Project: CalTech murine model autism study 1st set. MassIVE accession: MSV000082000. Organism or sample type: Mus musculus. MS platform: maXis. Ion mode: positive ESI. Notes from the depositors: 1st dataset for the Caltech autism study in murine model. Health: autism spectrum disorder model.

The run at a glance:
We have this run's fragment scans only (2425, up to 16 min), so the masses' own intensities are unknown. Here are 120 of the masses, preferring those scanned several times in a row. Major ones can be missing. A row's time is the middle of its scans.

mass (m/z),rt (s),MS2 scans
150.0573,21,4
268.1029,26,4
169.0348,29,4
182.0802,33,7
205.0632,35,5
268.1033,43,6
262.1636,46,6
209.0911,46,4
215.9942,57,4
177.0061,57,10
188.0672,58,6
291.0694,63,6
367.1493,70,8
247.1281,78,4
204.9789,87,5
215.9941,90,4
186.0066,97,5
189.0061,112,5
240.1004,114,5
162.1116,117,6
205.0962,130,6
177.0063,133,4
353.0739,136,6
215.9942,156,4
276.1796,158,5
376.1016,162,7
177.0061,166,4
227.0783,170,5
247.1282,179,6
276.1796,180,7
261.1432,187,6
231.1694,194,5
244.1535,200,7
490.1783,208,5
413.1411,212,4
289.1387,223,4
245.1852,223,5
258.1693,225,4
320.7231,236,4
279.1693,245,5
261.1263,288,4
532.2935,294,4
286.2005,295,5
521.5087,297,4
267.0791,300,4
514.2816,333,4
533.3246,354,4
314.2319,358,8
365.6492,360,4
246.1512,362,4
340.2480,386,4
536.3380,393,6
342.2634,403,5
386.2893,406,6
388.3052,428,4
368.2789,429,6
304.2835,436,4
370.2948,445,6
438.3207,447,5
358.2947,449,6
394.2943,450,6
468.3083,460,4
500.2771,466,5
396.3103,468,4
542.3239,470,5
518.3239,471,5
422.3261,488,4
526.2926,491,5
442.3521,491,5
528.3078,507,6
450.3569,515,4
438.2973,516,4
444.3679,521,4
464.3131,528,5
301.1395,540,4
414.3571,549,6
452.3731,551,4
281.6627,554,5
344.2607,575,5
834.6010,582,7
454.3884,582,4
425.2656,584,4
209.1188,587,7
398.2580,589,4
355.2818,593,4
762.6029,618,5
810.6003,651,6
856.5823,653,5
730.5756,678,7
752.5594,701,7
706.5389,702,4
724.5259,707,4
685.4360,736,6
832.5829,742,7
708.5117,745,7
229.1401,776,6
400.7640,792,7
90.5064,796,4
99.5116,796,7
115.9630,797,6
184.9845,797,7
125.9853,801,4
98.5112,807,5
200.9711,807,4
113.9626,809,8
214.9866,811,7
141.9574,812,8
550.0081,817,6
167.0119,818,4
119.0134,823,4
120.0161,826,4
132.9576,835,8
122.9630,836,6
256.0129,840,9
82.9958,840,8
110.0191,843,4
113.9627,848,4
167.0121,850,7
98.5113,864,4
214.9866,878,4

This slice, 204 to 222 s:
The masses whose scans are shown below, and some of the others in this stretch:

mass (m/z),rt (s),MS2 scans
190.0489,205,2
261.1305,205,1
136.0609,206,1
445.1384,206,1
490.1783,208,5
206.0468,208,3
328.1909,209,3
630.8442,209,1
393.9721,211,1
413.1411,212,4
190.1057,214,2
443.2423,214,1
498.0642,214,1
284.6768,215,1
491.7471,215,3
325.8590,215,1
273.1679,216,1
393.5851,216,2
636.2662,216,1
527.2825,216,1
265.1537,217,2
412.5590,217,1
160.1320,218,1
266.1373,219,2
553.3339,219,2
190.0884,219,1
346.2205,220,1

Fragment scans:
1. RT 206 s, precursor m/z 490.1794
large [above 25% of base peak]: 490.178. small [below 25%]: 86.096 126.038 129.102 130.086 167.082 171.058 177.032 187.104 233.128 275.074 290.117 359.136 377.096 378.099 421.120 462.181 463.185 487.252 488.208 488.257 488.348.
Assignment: Losses from the precursor: CO to 462.181. Fragments with one fitting formula: 86.096 C5H12N+. Often a marker: 86.096 (leucine or isoleucine immonium); isomers are possible. No confident formula. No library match.

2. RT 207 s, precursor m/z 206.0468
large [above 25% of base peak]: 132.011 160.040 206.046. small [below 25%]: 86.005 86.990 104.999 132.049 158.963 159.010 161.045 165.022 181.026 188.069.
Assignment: Ion C7H12NO4S+, likely [M+H]+ of C7H11NO4S; structure open. Likely class: Carboxylic acids and derivatives.
Peak assignments: 206.046: C7H12NO4S+ (precursor) | 159.010: C6H7O3S+ | 132.011: C4H6NO2S+ | 86.990: C3H3OS+ | 86.005: C3H4NS+
Candidates for C7H11NO4S [M+H]+, with the chance of each: 0.18 2-ethoxycarbonyl-1,3-thiazolidine-4-carboxylic acid, CCOC(=O)C1NC(C(=O)O)CS1 | 0.09 CC(C(=O)O)C1NC(C(=O)O)CS1 (in silico) | 0.73 not listed

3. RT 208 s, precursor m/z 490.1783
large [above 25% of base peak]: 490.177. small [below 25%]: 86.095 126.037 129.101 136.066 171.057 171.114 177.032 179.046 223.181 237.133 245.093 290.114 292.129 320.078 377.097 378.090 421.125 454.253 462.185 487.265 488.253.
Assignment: Losses from the precursor: CO to 462.185. Fragments with one fitting formula: 86.095 C5H12N+. Often a marker: 86.095 (leucine or isoleucine immonium); isomers are possible. No confident formula. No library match.

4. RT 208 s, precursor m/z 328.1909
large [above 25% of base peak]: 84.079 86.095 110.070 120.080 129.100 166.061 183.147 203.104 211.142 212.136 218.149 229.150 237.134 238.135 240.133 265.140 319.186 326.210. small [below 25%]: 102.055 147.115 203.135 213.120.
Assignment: Fragments with one fitting formula: 120.080 C8H10N+, 102.055 C4H8NO2+, 86.095 C5H12N+, 84.079 C5H10N+. Often a marker: 120.080 (phenylalanine immonium), 86.095 (leucine or isoleucine immonium), 84.079 (lysine or pipecolate immonium); isomers are possible. No confident formula. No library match.

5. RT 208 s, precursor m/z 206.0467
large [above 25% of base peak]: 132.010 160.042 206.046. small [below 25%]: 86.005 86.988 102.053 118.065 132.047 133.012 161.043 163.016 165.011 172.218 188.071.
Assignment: Ion C7H12NO4S+, likely [M+H]+ of C7H11NO4S; structure open. Likely class: Carboxylic acids and derivatives.
Peak assignments: 206.046: C7H12NO4S+ (precursor) | 160.042: C6H10NO2S+ | 132.047: C5H10NOS+ | 132.010: C4H6NO2S+ | 86.005: C3H4NS+
Candidates for C7H11NO4S [M+H]+, with the chance of each: 0.18 2-ethoxycarbonyl-1,3-thiazolidine-4-carboxylic acid, CCOC(=O)C1NC(C(=O)O)CS1 | 0.09 CC(C(=O)O)C1NC(C(=O)O)CS1 (in silico) | 0.73 not listed

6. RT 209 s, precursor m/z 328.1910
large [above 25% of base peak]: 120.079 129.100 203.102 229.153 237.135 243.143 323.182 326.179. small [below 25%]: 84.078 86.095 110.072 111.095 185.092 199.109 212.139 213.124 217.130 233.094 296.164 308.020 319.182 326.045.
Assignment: Losses from the precursor: CH4O to 296.164. Fragments with one fitting formula: 86.095 C5H12N+. Often a marker: 86.095 (leucine or isoleucine immonium); isomers are possible. No confident formula. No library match.

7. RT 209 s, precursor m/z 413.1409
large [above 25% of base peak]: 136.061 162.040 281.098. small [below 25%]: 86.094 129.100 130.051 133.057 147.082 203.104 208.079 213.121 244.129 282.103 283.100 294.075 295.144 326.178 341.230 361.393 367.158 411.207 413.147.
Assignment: Likely N6-Threonylcarbamoyladenosine, CC(O)C(NC(=O)Nc1ncnc2c1ncn2C1OC(CO)C(O)C1O)C(=O)O or a close isomer (C15H20N6O8, [M+H]+).
Peak assignments: 281.098: C10H13N6O4+ | 244.129: C10H18N3O4+ | 213.121: C10H17N2O3+
Candidates for C15H20N6O8 [M+H]+, with the chance of each: 0.50 N6-Threonylcarbamoyladenosine, CC(O)C(NC(=O)Nc1ncnc2c1ncn2C1OC(CO)C(O)C1O)C(=O)O | 0.05 CC(O)C(NC(=O)N(c1ncnc2nc[nH]c12)C1OC(CO)C(O)C1O)C(=O)O | 0.03 CC(O)C(NC(=O)Nc1ncnc2nc[nH]c12)C(=O)OC1OC(CO)C(O)C1O | 0.42 not listed

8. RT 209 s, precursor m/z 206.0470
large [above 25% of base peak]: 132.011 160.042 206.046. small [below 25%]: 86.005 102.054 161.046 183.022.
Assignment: Ion C7H12NO4S+, likely [M+H]+ of C7H11NO4S; structure open. Likely class: Carboxylic acids and derivatives.
Peak assignments: 206.046: C7H12NO4S+ (precursor) | 160.042: C6H10NO2S+ | 132.011: C4H6NO2S+ | 102.054: C4H8NO2+ | 86.005: C3H4NS+
Candidates for C7H11NO4S [M+H]+, with the chance of each: 0.18 2-ethoxycarbonyl-1,3-thiazolidine-4-carboxylic acid, CCOC(=O)C1NC(C(=O)O)CS1 | 0.09 CC(C(=O)O)C1NC(C(=O)O)CS1 (in silico) | 0.73 not listed

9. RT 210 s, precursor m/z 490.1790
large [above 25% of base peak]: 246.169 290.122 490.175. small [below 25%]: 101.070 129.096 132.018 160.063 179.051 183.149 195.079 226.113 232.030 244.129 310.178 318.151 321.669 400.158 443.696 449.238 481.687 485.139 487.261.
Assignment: Fragments with one fitting formula: 101.070 C4H9N2O+. No confident formula. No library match.

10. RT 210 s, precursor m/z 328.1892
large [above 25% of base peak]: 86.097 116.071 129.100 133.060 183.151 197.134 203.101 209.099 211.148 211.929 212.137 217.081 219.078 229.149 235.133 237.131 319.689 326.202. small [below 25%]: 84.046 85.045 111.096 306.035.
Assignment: Fragments with one fitting formula: 116.071 C5H10NO2+, 86.097 C5H12N+. Often a marker: 86.097 (leucine or isoleucine immonium); isomers are possible. No confident formula. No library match.

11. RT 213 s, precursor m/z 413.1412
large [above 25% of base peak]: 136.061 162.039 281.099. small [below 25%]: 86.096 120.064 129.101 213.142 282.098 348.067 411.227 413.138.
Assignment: Tentatively N6-Threonylcarbamoyladenosine, CC(O)C(NC(=O)Nc1ncnc2c1ncn2C1OC(CO)C(O)C1O)C(=O)O (C15H20N6O8, [M+H]+). Likely class: Purine nucleosides.
Peak assignments: 413.138: C15H21N6O8+ (precursor) | 281.099: C10H13N6O4+ | 86.096: C5H12N+
Candidates for C15H20N6O8 [M+H]+, with the chance of each: 0.54 N6-Threonylcarbamoyladenosine, CC(O)C(NC(=O)Nc1ncnc2c1ncn2C1OC(CO)C(O)C1O)C(=O)O | 0.46 not listed

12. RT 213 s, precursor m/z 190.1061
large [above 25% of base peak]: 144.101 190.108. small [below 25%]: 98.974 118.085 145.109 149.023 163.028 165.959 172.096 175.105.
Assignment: The ion is C8H16NO4+. Likely class: Carboxylic acids and derivatives.
Peak assignments: 190.108: C8H16NO4+ (precursor) | 172.096: C8H14NO3+ | 144.101: C7H14NO2+ | 118.085: C5H12NO2+

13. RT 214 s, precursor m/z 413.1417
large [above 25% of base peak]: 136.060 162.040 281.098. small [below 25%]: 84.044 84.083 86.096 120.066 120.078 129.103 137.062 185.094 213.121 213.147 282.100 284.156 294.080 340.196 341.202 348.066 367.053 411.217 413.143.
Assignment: Tentatively N6-Threonylcarbamoyladenosine, CC(O)C(NC(=O)Nc1ncnc2c1ncn2C1OC(CO)C(O)C1O)C(=O)O (C15H20N6O8, [M+H]+). Likely class: Purine nucleosides.
Peak assignments: 413.143: C15H21N6O8+ (precursor) | 281.098: C10H13N6O4+ | 129.103: C6H13N2O+ | 120.066: C4H10NO3+ | 86.096: C5H12N+ | 84.044: C4H6NO+
Candidates for C15H20N6O8 [M+H]+, with the chance of each: 0.50 N6-Threonylcarbamoyladenosine, CC(O)C(NC(=O)Nc1ncnc2c1ncn2C1OC(CO)C(O)C1O)C(=O)O | 0.05 CC(O)C(NC(=O)N(c1ncnc2nc[nH]c12)C1OC(CO)C(O)C1O)C(=O)O | 0.03 CC(O)C(NC(=O)Nc1ncnc2nc[nH]c12)C(=O)OC1OC(CO)C(O)C1O | 0.42 not listed

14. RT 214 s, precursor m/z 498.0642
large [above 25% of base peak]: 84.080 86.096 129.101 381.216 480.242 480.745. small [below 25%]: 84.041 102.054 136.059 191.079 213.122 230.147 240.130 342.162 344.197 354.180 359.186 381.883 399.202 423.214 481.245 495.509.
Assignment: Fragments with one fitting formula: 102.054 C4H8NO2+, 86.096 C5H12N+, 84.080 C5H10N+. Often a marker: 86.096 (leucine or isoleucine immonium), 84.080 (lysine or pipecolate immonium); isomers are possible. No confident formula. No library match.

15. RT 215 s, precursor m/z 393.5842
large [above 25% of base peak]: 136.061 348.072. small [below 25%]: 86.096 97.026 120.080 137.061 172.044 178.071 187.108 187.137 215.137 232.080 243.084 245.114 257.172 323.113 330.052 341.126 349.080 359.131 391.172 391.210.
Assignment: Fragments with one fitting formula: 120.080 C8H10N+, 86.096 C5H12N+. No confident formula. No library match.

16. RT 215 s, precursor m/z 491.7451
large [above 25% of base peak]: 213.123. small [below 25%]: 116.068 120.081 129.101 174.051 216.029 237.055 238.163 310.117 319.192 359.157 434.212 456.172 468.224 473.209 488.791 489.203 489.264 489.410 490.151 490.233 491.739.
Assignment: Fragments with one fitting formula: 120.081 C8H10N+. Often a marker: 120.081 (phenylalanine immonium); isomers are possible. No confident formula. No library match.

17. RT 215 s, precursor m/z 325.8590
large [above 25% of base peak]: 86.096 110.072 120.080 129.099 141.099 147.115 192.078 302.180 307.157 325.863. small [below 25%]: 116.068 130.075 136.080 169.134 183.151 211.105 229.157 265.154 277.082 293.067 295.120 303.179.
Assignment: Fragments with one fitting formula: 120.080 C8H10N+, 86.096 C5H12N+. Often a marker: 120.080 (phenylalanine immonium), 86.096 (leucine or isoleucine immonium); isomers are possible. No confident formula. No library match.

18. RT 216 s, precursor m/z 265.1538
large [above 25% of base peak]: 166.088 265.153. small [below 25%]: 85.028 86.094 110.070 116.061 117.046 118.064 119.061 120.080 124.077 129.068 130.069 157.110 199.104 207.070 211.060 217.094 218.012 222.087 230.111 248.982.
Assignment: Tentative composition C14H21N2O3+. This scan alone may not settle the call.

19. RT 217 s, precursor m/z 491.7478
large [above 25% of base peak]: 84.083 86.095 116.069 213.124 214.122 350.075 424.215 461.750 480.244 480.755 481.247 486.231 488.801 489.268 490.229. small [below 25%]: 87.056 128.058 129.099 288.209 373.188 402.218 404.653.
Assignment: Fragments with one fitting formula: 116.069 C5H10NO2+, 87.056 C3H7N2O+, 86.095 C5H12N+. Often a marker: 86.095 (leucine or isoleucine immonium); isomers are possible. No confident formula. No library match.

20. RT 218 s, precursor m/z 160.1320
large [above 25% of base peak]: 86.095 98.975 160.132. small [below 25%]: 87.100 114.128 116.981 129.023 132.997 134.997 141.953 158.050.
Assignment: The ion is C8H18NO2+.
Peak assignments: 160.132: C8H18NO2+ (precursor) | 86.095: C5H12N+

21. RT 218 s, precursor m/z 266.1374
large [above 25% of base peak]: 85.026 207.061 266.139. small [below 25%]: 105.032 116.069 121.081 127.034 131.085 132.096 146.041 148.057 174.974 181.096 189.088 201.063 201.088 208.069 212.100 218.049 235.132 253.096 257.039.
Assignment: Tentative composition C14H20NO4+.
Peak assignments: 266.139: C14H20NO4+ (precursor) | 201.088: C13H13O2+ | 189.088: C12H13O2+ | 131.085: C10H11+ | 116.069: C5H10NO2+ | 105.032: C7H5O+ | 85.026: C4H5O2+

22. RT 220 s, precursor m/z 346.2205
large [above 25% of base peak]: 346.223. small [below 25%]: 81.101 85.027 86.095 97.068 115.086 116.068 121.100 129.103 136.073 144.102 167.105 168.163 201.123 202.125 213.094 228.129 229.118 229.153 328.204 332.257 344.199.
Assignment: Level 3: CAR 10:1;O2 | C17H31NO6 | [M+H]+.
Peak assignments: 346.223: C17H32NO6+ (precursor) | 167.105: C10H15O2+ | 144.102: C7H14NO2+ | 121.100: C9H13+ | 86.095: C5H12N+ | 85.027: C4H5O2+

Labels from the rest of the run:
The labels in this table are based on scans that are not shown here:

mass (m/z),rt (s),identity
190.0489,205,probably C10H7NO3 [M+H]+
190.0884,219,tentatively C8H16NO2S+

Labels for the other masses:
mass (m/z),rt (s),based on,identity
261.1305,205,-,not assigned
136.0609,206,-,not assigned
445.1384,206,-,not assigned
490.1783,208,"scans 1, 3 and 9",not assigned
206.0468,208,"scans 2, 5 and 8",probably C7H11NO4S [M+H]+
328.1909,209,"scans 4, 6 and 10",not assigned
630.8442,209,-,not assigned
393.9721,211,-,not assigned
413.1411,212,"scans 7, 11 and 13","likely N6-Threonylcarbamoyladenosine or an isomer, C15H20N6O8 [M+H]+"
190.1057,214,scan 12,C8H16NO4+
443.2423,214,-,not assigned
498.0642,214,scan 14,not assigned
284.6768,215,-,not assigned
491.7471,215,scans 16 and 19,not assigned
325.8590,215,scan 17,not assigned
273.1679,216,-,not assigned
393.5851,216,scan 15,not assigned
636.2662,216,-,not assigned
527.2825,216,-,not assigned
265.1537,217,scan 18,tentatively C14H21N2O3+
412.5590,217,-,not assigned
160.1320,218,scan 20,C8H18NO2+
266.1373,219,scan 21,tentatively C14H20NO4+
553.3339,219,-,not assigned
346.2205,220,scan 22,"CAR 10:1;O2, C17H31NO6 [M+H]+"